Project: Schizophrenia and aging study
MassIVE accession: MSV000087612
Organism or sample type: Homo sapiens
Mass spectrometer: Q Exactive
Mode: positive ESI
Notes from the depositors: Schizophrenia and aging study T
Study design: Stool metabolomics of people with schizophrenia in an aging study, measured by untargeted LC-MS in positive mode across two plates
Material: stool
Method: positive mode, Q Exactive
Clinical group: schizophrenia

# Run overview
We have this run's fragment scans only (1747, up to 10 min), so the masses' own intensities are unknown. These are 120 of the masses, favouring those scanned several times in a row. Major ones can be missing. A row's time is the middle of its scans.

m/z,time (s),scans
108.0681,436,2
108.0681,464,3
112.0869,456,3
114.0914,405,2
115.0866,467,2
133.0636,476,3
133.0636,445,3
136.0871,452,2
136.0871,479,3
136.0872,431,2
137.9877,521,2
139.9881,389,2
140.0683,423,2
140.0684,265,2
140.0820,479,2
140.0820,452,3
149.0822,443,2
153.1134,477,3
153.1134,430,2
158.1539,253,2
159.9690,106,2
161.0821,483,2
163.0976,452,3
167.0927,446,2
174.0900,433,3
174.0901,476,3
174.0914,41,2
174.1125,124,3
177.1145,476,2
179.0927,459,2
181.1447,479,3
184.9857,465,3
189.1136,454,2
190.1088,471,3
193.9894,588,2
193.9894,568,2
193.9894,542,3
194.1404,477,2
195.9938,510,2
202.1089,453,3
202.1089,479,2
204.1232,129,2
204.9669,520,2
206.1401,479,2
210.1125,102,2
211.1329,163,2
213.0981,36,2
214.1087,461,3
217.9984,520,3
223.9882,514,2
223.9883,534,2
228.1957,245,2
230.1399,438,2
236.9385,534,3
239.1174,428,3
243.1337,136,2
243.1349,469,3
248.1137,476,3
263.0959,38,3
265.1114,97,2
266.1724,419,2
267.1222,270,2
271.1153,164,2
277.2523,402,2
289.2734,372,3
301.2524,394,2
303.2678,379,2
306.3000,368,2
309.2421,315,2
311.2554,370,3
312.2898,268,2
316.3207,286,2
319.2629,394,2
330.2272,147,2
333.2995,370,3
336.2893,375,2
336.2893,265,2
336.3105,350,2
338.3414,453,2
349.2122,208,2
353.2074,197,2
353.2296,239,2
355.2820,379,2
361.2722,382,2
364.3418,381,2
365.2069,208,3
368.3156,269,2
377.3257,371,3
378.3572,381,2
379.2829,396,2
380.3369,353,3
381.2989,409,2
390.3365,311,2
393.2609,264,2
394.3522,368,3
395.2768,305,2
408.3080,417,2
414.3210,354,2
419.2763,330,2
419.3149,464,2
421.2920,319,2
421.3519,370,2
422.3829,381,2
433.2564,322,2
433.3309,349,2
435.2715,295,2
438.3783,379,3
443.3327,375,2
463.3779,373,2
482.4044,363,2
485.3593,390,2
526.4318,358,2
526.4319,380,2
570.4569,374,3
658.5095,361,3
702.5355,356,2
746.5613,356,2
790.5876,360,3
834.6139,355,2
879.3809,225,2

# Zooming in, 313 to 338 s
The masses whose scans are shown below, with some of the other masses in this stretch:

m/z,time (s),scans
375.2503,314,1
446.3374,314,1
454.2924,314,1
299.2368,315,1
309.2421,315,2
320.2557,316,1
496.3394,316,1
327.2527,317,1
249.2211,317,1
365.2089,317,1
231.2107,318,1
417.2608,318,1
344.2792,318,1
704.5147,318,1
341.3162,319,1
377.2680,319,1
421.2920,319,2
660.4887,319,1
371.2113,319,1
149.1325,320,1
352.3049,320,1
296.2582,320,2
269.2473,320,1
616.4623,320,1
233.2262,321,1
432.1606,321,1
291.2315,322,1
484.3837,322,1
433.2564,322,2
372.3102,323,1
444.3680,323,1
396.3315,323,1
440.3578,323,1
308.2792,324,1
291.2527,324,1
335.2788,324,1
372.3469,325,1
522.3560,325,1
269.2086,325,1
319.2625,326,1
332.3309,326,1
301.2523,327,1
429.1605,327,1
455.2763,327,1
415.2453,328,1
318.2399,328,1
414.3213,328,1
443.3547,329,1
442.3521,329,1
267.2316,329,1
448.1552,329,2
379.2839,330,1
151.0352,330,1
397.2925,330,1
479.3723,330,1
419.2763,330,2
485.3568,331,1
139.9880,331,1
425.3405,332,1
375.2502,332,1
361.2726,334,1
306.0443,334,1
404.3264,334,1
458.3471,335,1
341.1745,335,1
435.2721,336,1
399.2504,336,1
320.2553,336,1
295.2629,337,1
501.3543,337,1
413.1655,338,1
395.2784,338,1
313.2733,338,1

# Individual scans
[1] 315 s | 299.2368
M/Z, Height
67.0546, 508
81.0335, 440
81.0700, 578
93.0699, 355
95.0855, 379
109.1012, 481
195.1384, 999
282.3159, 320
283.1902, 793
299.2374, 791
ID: The ion is C21H31O+.
Fragment ions:
  m/z 67.0546 C5H7+
  m/z 81.0335 C5H5O+
  m/z 81.0700 C6H9+
  m/z 93.0699 C7H9+
  m/z 95.0855 C7H11+
  m/z 109.1012 C8H13+
  m/z 299.2374 precursor

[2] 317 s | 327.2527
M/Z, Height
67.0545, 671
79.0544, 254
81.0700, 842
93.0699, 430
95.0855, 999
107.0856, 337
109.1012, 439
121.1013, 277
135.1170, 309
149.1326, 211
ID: Likely formula C19H34O4 ([M+H]+, ion C19H35O4+). Likely class: Fatty Acyls.
Fragment ions:
  m/z 67.0545 C5H7+
  m/z 79.0544 C6H7+
  m/z 81.0700 C6H9+
  m/z 93.0699 C7H9+
  m/z 95.0855 C7H11+
  m/z 107.0856 C8H11+
  m/z 109.1012 C8H13+
  m/z 121.1013 C9H13+
  m/z 135.1170 C10H15+
  m/z 149.1326 C11H17+

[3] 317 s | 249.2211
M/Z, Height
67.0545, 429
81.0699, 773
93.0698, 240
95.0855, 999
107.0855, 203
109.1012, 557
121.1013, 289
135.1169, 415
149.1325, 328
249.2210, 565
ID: The ion is C17H29O+.
Fragment ions:
  m/z 67.0545 C5H7+
  m/z 81.0699 C6H9+
  m/z 93.0698 C7H9+
  m/z 95.0855 C7H11+
  m/z 107.0855 C8H11+
  m/z 109.1012 C8H13+
  m/z 121.1013 C9H13+
  m/z 135.1169 C10H15+
  m/z 149.1325 C11H17+
  m/z 249.2210 precursor

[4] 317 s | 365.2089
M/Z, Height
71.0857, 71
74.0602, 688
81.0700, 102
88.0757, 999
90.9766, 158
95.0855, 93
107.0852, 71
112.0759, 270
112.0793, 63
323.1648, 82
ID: Comes out with scan 2, and together they fit one molecule, C19H34O4, as [M+H]+ there and [M+K]+ here. That would make the ion C19H34KO4+.

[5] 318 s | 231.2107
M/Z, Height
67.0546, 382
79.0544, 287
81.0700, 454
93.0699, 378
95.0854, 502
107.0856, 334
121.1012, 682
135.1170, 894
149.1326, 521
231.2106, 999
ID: The ion is C17H27+.
Fragment ions:
  m/z 67.0546 C5H7+
  m/z 79.0544 C6H7+
  m/z 81.0700 C6H9+
  m/z 93.0699 C7H9+
  m/z 95.0854 C7H11+
  m/z 107.0856 C8H11+
  m/z 121.1012 C9H13+
  m/z 135.1170 C10H15+ loss of C7H12
  m/z 149.1326 C11H17+ loss of C6H10
  m/z 231.2106 precursor
Candidates for C17H28O [M+H-H2O]+, with the chance of each:
  0.11 OC1(C2CCC3CCCCC3C2)C2CCCCC21
  0.05 8-(cyclohepten-1-yl)spiro[4.5]decan-8-ol, OC1(C2=CCCCCC2)CCC2(CCCC2)CC1
  0.04 di(cycloocten-1-yl)methanol, OC(C1=CCCCCCC1)C1=CCCCCCC1
  0.80 not listed

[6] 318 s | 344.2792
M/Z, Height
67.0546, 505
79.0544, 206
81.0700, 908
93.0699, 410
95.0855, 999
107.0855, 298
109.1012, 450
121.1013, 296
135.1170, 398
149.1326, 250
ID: Comes out with scan 2, and the two masses fit one molecule, C19H34O4, as [M+H]+ there and [M+NH4]+ here. So this ion is probably C19H38NO4+.
Fragment ions:
  m/z 67.0546 C5H7+
  m/z 79.0544 C6H7+
  m/z 81.0700 C6H9+
  m/z 93.0699 C7H9+
  m/z 95.0855 C7H11+
  m/z 107.0855 C8H11+
  m/z 109.1012 C8H13+
  m/z 121.1013 C9H13+
  m/z 135.1170 C10H15+
  m/z 149.1326 C11H17+

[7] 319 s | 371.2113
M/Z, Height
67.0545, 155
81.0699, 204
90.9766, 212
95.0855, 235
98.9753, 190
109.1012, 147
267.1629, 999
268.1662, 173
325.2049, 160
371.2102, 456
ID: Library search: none. No confident formula. Low-mass fragments fit 109.1012 C8H13+, 95.0855 C7H11+, 81.0699 C6H9+, 67.0545 C5H7+.

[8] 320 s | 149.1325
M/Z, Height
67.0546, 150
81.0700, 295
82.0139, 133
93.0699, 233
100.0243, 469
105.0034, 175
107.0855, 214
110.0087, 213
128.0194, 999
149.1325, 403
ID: The ion is C11H17+. Possibly formed in the source. Much of the strong signal is not assigned to this ion.

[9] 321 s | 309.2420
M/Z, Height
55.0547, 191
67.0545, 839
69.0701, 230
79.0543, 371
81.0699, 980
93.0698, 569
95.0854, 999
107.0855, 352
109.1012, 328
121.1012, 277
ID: Elutes with scan 2, and together they fit one molecule, C19H34O4, as [M+H]+ there and [M+H-H2O]+ here. So this ion is probably C19H33O3+.
Fragment ions:
  m/z 55.0547 C4H7+
  m/z 67.0545 C5H7+
  m/z 69.0701 C5H9+
  m/z 79.0543 C6H7+
  m/z 81.0699 C6H9+
  m/z 93.0698 C7H9+
  m/z 95.0854 C7H11+
  m/z 107.0855 C8H11+
  m/z 109.1012 C8H13+
  m/z 121.1012 C9H13+

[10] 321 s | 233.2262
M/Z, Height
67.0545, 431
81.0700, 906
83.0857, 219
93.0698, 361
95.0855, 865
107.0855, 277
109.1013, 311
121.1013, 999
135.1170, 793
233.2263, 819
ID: The ion is C17H29+.
Fragment ions:
  m/z 67.0545 C5H7+
  m/z 81.0700 C6H9+
  m/z 83.0857 C6H11+
  m/z 93.0698 C7H9+
  m/z 95.0855 C7H11+
  m/z 107.0855 C8H11+
  m/z 109.1013 C8H13+
  m/z 121.1013 C9H13+
  m/z 135.1170 C10H15+ loss of C7H14
  m/z 233.2263 precursor

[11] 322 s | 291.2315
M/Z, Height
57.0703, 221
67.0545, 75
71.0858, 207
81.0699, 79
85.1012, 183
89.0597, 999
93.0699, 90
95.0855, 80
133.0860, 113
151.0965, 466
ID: The ion is C19H31O2+.
Fragment ions:
  m/z 57.0703 C4H9+
  m/z 67.0545 C5H7+
  m/z 71.0858 C5H11+
  m/z 81.0699 C6H9+
  m/z 85.1012 C6H13+
  m/z 93.0699 C7H9+
  m/z 95.0855 C7H11+

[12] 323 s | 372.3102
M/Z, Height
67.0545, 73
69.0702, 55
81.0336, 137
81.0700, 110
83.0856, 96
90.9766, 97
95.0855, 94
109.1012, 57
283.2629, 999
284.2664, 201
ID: Likely formula C21H38O4 ([M+NH4]+, ion C21H42NO4+).
Fragment ions:
  m/z 67.0545 C5H7+
  m/z 69.0702 C5H9+
  m/z 81.0336 C5H5O+
  m/z 81.0700 C6H9+
  m/z 83.0856 C6H11+
  m/z 95.0855 C7H11+
  m/z 109.1012 C8H13+
  m/z 283.2629 C18H35O2+ loss of C3H7NO2
Candidates for C21H38O4 [M+NH4]+, with the chance of each:
  0.40 Rioprostil, CCCCC(C)(O)CC=CC1C(O)CC(=O)C1CCCCCCCO
  0.05 CCCCCC(C)(O)CCC1CCC(=O)C1CCCCCCC(=O)O
  0.55 not listed

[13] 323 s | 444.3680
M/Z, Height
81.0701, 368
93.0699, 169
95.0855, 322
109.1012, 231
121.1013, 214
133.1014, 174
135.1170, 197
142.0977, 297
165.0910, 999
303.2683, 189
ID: Likely the lipid CAR 18:0;O (C25H49NO5, [M+H]+). A better scan would help confirm this.
Fragment ions:
  m/z 81.0701 C6H9+
  m/z 93.0699 C7H9+
  m/z 95.0855 C7H11+
  m/z 109.1012 C8H13+
  m/z 121.1013 C9H13+
  m/z 133.1014 C10H13+
  m/z 135.1170 C10H15+
  m/z 165.0910 C10H13O2+

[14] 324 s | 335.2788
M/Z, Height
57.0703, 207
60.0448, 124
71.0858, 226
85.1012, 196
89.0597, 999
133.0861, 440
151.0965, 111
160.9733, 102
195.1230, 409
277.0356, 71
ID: Tentatively 2-[2-[2-(2-decoxyethoxy)ethoxy]ethoxy]ethanol, CCCCCCCCCCOCCOCCOCCOCCO or a related isomer (C18H38O5, [M+H]+).
Fragment ions:
  m/z 57.0703 C4H9+
  m/z 71.0858 C5H11+
  m/z 85.1012 C6H13+
  m/z 151.0965 C6H15O4+
  m/z 195.1230 C8H19O5+

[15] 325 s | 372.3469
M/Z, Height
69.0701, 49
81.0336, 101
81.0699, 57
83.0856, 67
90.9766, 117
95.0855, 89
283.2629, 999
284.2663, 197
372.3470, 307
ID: Best ion formula, uncertain: C22H46NO3+.
Fragment ions:
  m/z 69.0701 C5H9+
  m/z 81.0336 C5H5O+
  m/z 81.0699 C6H9+
  m/z 83.0856 C6H11+
  m/z 95.0855 C7H11+
  m/z 283.2629 C18H35O2+ loss of C4H11NO
  m/z 372.3470 precursor

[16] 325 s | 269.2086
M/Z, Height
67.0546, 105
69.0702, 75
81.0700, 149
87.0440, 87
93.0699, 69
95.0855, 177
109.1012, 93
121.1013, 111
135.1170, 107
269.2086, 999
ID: Likely formula C14H30O3 ([M+Na]+, ion C14H30NaO3+). This ion alone may not settle the call.
Fragment ions:
  m/z 67.0546 C5H7+
  m/z 69.0702 C5H9+
  m/z 81.0700 C6H9+
  m/z 87.0440 C4H7O2+
  m/z 93.0699 C7H9+
  m/z 95.0855 C7H11+
  m/z 109.1012 C8H13+
  m/z 121.1013 C9H13+
  m/z 135.1170 C10H15+
  m/z 269.2086 precursor

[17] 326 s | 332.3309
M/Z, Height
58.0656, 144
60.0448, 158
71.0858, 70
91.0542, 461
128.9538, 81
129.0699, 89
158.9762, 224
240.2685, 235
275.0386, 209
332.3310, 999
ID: The ion is C23H42N+.
Fragment ions:
  m/z 58.0656 C3H8N+
  m/z 71.0858 C5H11+
  m/z 91.0542 C7H7+
  m/z 240.2685 C16H34N+ loss of C7H8
  m/z 332.3310 precursor

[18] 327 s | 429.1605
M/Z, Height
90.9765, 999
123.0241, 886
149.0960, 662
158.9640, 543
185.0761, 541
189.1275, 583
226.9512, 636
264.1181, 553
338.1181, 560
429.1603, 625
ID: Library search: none. No confident formula. Low-mass fragments fit 149.0960 C10H13O+.

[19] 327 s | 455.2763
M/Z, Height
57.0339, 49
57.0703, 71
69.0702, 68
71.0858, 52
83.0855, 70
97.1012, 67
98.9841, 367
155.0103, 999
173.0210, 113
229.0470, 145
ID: Tentatively the lipid LPG O-15:1 (C21H43O8P, [M+H]+).
Fragment ions:
  m/z 57.0339 C3H5O+
  m/z 57.0703 C4H9+
  m/z 69.0702 C5H9+
  m/z 71.0858 C5H11+
  m/z 83.0855 C6H11+
  m/z 97.1012 C7H13+
  m/z 98.9841 H4O4P+
  m/z 155.0103 C3H8O5P+
  m/z 173.0210 C3H10O6P+
  m/z 229.0470 C6H14O7P+

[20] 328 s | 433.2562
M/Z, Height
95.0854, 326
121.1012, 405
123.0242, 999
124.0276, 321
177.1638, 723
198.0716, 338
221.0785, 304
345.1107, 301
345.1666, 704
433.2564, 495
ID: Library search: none. No confident formula. Low-mass fragments fit 121.1012 C9H13+, 95.0854 C7H11+.

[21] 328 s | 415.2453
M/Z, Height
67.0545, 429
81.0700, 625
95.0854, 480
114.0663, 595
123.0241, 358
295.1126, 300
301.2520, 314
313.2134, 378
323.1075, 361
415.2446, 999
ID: Best ion formula, uncertain: C23H36NaO5+.
Fragment ions:
  m/z 67.0545 C5H7+
  m/z 81.0700 C6H9+
  m/z 95.0854 C7H11+
  m/z 301.2520 C21H33O+
  m/z 313.2134 C19H30NaO2+
  m/z 415.2446 precursor

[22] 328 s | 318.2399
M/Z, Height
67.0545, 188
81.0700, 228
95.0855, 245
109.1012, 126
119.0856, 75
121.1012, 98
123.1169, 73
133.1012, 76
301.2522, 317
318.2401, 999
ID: The ion is C18H33NNaO2+. This ion alone may not settle the call.
Fragment ions:
  m/z 67.0545 C5H7+
  m/z 81.0700 C6H9+
  m/z 95.0855 C7H11+
  m/z 109.1012 C8H13+
  m/z 119.0856 C9H11+
  m/z 121.1012 C9H13+
  m/z 123.1169 C9H15+
  m/z 133.1012 C10H13+
  m/z 318.2401 precursor

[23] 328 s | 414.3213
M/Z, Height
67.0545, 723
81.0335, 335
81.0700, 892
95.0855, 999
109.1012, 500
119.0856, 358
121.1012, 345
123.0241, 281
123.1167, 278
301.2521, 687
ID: Likely formula C23H40O5 ([M+NH4]+, ion C23H44NO5+).
Fragment ions:
  m/z 67.0545 C5H7+
  m/z 81.0335 C5H5O+
  m/z 81.0700 C6H9+
  m/z 95.0855 C7H11+
  m/z 109.1012 C8H13+
  m/z 119.0856 C9H11+
  m/z 121.1012 C9H13+
  m/z 123.1167 C9H15+
  m/z 301.2521 C21H33O+

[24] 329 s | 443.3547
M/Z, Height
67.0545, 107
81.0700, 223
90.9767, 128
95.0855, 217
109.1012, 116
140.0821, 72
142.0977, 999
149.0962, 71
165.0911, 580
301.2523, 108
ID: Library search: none. No confident formula. Low-mass fragments fit 165.0911 C10H13O2+, 149.0962 C10H13O+, 142.0977 C6H12N3O+, 140.0821 C6H10N3O+, 109.1012 C8H13+, 95.0855 C7H11+, 81.0700 C6H9+, 67.0545 C5H7+.

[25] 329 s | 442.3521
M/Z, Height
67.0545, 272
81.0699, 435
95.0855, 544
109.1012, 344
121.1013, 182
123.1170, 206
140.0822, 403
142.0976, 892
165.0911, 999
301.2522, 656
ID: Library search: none. No confident formula. Low-mass fragments fit 165.0911 C10H13O2+, 142.0976 C6H12N3O+, 140.0822 C6H10N3O+, 123.1170 C9H15+, 121.1013 C9H13+, 109.1012 C8H13+, 95.0855 C7H11+, 81.0699 C6H9+, 67.0545 C5H7+.

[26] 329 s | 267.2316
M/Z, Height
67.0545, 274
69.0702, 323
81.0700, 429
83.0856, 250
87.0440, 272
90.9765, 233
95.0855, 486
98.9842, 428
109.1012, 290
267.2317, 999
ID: Likely formula C17H30O2 ([M+H]+, ion C17H31O2+).
Fragment ions:
  m/z 67.0545 C5H7+
  m/z 69.0702 C5H9+
  m/z 81.0700 C6H9+
  m/z 83.0856 C6H11+
  m/z 87.0440 C4H7O2+
  m/z 95.0855 C7H11+
  m/z 109.1012 C8H13+
  m/z 267.2317 precursor

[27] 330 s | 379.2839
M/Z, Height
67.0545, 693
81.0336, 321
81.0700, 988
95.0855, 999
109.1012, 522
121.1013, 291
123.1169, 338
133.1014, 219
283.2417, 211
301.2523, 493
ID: Comes out with scan 23, and together they fit one molecule, C23H40O5, as [M+NH4]+ there and [M+H-H2O]+ here. So this ion is probably C23H39O4+.
Fragment ions:
  m/z 67.0545 C5H7+
  m/z 81.0700 C6H9+
  m/z 95.0855 C7H11+
  m/z 109.1012 C8H13+
  m/z 121.1013 C9H13+
  m/z 123.1169 C9H15+
  m/z 133.1014 C10H13+

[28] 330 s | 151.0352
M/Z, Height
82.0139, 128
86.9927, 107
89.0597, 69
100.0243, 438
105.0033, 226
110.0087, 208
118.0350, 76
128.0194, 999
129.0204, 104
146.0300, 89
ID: Reads as magnesium adduct ion (MgC5H7N2O2+).

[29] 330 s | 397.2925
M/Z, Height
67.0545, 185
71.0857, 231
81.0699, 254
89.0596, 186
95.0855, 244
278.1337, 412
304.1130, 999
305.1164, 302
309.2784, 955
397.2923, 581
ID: Best ion formula, uncertain: C21H42NaO5+. This ion alone may not settle the call.
Fragment ions:
  m/z 67.0545 C5H7+
  m/z 71.0857 C5H11+
  m/z 81.0699 C6H9+
  m/z 95.0855 C7H11+
  m/z 309.2784 C20H37O2+
  m/z 397.2923 precursor

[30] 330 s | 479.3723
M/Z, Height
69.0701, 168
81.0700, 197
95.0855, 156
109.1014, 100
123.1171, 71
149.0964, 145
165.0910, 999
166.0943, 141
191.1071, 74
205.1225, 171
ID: Tentatively Cc1c(C)c2c(c(C)c1O)CCC(C)(CCCC(C)CCCC(C)(O)CCC(O)C(C)(C)O)O2 or a related isomer (C29H50O5, [M+H]+).
Fragment ions:
  m/z 69.0701 C5H9+
  m/z 81.0700 C6H9+
  m/z 95.0855 C7H11+
  m/z 109.1014 C8H13+
  m/z 123.1171 C9H15+
  m/z 149.0964 C10H13O+
  m/z 165.0910 C10H13O2+
  m/z 191.1071 C12H15O2+
  m/z 205.1225 C13H17O2+
Candidates for C29H50O5 [M+H]+, with the chance of each:
  0.11 Cc1c(C)c2c(c(C)c1O)CCC(C)(CCCC(C)CCCC(C)(O)CCC(O)C(C)(C)O)O2
  0.06 CCC(O)C(O)CCC(C)(O)CCCC(C)CCCC1(C)CCc2c(C)c(O)c(C)c(C)c2O1
  0.04 Cc1c(C)c2c(c(C)c1O)CCC(C)(CCCC(CO)CCCC(CO)CCCC(C)CO)O2
  0.79 not listed

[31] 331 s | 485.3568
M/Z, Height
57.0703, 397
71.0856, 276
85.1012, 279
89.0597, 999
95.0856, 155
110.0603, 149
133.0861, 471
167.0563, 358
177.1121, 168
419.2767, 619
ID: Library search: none. No confident formula. Low-mass fragments fit 167.0563 C6H7N4O2+, 133.0861 C6H13O3+, 110.0603 C6H8NO+, 95.0856 C7H11+, 89.0597 C4H9O2+, 85.1012 C6H13+, 71.0856 C5H11+, 57.0703 C4H9+. Possible markers: 133.0861 (polyethylene glycol unit), 89.0597 (polyethylene glycol unit).

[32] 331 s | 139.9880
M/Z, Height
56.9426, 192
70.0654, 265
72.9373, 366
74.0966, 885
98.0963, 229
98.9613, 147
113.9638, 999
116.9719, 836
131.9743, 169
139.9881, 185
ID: Reads as inorganic or metal-containing ion. A better scan would help confirm this.

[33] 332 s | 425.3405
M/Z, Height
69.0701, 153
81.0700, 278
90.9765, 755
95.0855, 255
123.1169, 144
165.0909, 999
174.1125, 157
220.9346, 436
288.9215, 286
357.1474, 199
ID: Likely formula C29H44O2 ([M+H]+, ion C29H45O2+).
Fragment ions:
  m/z 69.0701 C5H9+
  m/z 81.0700 C6H9+
  m/z 95.0855 C7H11+
  m/z 123.1169 C9H15+
  m/z 165.0909 C10H13O2+
Candidates for C29H44O2 [M+H]+, with the chance of each:
  0.48 alpha-Tocotrienol, CC(C)=CCCC(C)=CCCC(C)=CCCC1(C)CCc2c(C)c(O)c(C)c(C)c2O1
  0.11 C=C(CCC=C(C)CCC=C(C)CCC=C(C)C)CCc1c(C)c(O)c(C)c(C)c1O
  0.05 C=CC(=C(C)CCC=C(C)CCCC(C)C)C1(C)CCc2c(C)c(O)c(C)c(C)c2O1
  0.36 not listed

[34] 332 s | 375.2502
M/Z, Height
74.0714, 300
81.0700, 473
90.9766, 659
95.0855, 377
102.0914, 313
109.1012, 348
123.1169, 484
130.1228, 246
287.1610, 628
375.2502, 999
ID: The ion is C21H36NaO4+. This ion alone may not settle the call.
Fragment ions:
  m/z 81.0700 C6H9+
  m/z 95.0855 C7H11+
  m/z 109.1012 C8H13+
  m/z 123.1169 C9H15+
  m/z 287.1610 C16H24NaO3+ loss of C5H12O
  m/z 375.2502 precursor

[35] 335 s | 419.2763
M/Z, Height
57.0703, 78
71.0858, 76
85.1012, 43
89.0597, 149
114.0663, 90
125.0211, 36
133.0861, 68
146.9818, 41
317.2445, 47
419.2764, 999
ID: Appears at about the same time as scan 23, and together they fit one molecule, C23H40O5, as [M+NH4]+ there and [M+Na]+ here. That would make the ion C23H40NaO5+.
Fragment ions:
  m/z 57.0703 C4H9+
  m/z 71.0858 C5H11+
  m/z 85.1012 C6H13+
  m/z 125.0211 C4H6NaO3+
  m/z 317.2445 C19H34NaO2+
  m/z 419.2764 precursor

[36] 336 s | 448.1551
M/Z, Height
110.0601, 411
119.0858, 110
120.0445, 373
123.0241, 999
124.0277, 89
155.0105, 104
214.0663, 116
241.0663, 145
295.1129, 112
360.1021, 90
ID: Best ion formula, uncertain: C26H23FNO5+.
Fragment ions:
  m/z 110.0601 C6H8NO+
  m/z 120.0445 C7H6NO+
  m/z 123.0241 C7H4FO+
  m/z 214.0663 C13H9FNO+
  m/z 241.0663 C15H10FO2+
  m/z 295.1129 C19H16FO2+

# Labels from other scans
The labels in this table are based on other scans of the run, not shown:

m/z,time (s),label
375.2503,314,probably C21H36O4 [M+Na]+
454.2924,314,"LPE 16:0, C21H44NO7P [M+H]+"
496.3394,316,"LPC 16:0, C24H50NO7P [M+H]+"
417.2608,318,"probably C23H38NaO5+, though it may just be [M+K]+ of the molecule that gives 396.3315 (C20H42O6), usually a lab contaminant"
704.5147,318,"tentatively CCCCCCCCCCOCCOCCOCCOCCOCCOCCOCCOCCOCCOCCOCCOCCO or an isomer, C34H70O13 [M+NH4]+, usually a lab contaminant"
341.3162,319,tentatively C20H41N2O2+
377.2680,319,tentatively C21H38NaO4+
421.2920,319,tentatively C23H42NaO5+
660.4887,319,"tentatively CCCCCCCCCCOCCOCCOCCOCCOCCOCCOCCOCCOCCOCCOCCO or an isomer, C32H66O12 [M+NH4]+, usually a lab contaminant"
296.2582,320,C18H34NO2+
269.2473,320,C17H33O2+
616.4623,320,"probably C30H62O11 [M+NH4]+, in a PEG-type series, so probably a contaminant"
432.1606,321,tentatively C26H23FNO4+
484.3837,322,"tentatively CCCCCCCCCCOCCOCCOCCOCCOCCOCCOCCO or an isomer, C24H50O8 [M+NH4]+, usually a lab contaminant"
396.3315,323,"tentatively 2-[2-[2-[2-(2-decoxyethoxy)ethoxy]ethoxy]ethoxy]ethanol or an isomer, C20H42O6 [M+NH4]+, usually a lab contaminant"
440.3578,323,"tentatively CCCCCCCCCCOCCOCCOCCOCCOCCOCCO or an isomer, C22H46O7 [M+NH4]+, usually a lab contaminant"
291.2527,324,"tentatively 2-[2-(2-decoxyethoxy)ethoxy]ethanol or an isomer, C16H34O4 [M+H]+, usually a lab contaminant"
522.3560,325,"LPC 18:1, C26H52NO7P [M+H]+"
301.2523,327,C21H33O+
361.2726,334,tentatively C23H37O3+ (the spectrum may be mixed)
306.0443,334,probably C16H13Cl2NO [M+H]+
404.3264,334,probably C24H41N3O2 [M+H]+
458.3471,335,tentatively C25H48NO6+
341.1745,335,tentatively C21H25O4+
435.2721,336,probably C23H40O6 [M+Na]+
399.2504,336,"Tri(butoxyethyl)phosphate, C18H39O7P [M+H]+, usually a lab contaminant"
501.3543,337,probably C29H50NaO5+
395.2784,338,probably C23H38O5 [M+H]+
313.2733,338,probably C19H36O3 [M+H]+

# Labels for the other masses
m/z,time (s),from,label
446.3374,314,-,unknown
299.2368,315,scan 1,C21H31O+
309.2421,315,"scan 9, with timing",probably [M+H-H2O]+ of the molecule that gives 327.2527 (C19H34O4)
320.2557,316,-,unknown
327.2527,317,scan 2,probably C19H34O4 [M+H]+
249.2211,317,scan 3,C17H29O+
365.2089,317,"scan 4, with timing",probably [M+K]+ of the molecule that gives 327.2527 (C19H34O4)
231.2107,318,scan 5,C17H27+
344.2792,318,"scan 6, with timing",probably [M+NH4]+ of the molecule that gives 327.2527 (C19H34O4)
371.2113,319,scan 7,unknown
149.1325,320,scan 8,probably C11H17+ (the spectrum may be mixed)
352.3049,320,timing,"probably [M+NH4]+ of the molecule that gives 335.2788 (C18H38O5), usually a lab contaminant"
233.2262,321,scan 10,C17H29+
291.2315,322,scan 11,C19H31O2+
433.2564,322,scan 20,unknown
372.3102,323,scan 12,probably C21H38O4 [M+NH4]+
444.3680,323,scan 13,"likely CAR 18:0;O, C25H49NO5 [M+H]+"
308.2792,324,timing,"probably [M+NH4]+ of the molecule that gives 291.2527 (tentatively 2-[2-(2-decoxyethoxy)ethoxy]ethanol or an isomer), usually a lab contaminant"
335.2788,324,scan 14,"tentatively 2-[2-[2-(2-decoxyethoxy)ethoxy]ethoxy]ethanol or an isomer, C18H38O5 [M+H]+, usually a lab contaminant"
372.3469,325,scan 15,tentatively C22H46NO3+
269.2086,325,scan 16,probably C14H30O3 [M+Na]+
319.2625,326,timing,probably [M+H-2H2O]+ of the molecule that gives 372.3102 (C21H38O4)
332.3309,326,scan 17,C23H42N+
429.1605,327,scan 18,unknown
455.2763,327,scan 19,"tentatively LPG O-15:1, C21H43O8P [M+H]+"
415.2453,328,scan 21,tentatively C23H36NaO5+
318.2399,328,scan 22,probably C18H33NNaO2+
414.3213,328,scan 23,probably C23H40O5 [M+NH4]+
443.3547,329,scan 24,unknown
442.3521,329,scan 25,unknown
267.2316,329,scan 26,probably C17H30O2 [M+H]+
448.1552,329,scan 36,tentatively C26H23FNO5+
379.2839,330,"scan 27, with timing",probably [M+H-H2O]+ of the molecule that gives 414.3213 (C23H40O5)
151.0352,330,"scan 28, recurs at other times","probably a magnesium adduct ion (perhaps background, or a peak's tail)"
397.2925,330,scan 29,tentatively C21H42NaO5+
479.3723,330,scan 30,"tentatively Cc1c(C)c2c(c(C)c1O)CCC(C)(CCCC(C)CCCC(C)(O)CCC(O)C(C)(C)O)O2 or an isomer, C29H50O5 [M+H]+"
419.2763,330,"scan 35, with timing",probably [M+Na]+ of the molecule that gives 414.3213 (C23H40O5)
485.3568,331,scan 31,unknown
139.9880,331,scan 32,probably an inorganic or metal-containing ion
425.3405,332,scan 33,probably C29H44O2 [M+H]+
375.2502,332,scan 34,probably C21H36NaO4+
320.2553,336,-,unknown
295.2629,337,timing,probably [M+H-H2O]+ of the molecule that gives 313.2733 (C19H36O3)
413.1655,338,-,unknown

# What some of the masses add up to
- At 317 s, 4 masses probably come from one molecule, C19H34O4: 327.2527 [M+H]+, 344.2792 [M+NH4]+, 365.2089 [M+K]+ and 309.2421 [M+H-H2O]+.
- At 323 s, 2 masses probably come from one molecule, C21H38O4: 372.3102 [M+NH4]+ and 319.2625 [M+H-2H2O]+.
- At 324 s, 2 masses probably come from one molecule, tentatively 2-[2-(2-decoxyethoxy)ethoxy]ethanol or an isomer (C16H34O4), usually a lab contaminant: 291.2527 [M+H]+ and 308.2792 [M+NH4]+.
- At 324 s, 2 masses probably come from one molecule, tentatively 2-[2-[2-(2-decoxyethoxy)ethoxy]ethoxy]ethanol or an isomer (C18H38O5), usually a lab contaminant: 335.2788 [M+H]+ and 352.3049 [M+NH4]+.
- At 328 s, 3 masses probably come from one molecule, C23H40O5: 414.3213 [M+NH4]+, 419.2763 [M+Na]+ and 379.2839 [M+H-H2O]+.
- At 338 s, 2 masses probably come from one molecule, C19H36O3: 313.2733 [M+H]+ and 295.2629 [M+H-H2O]+.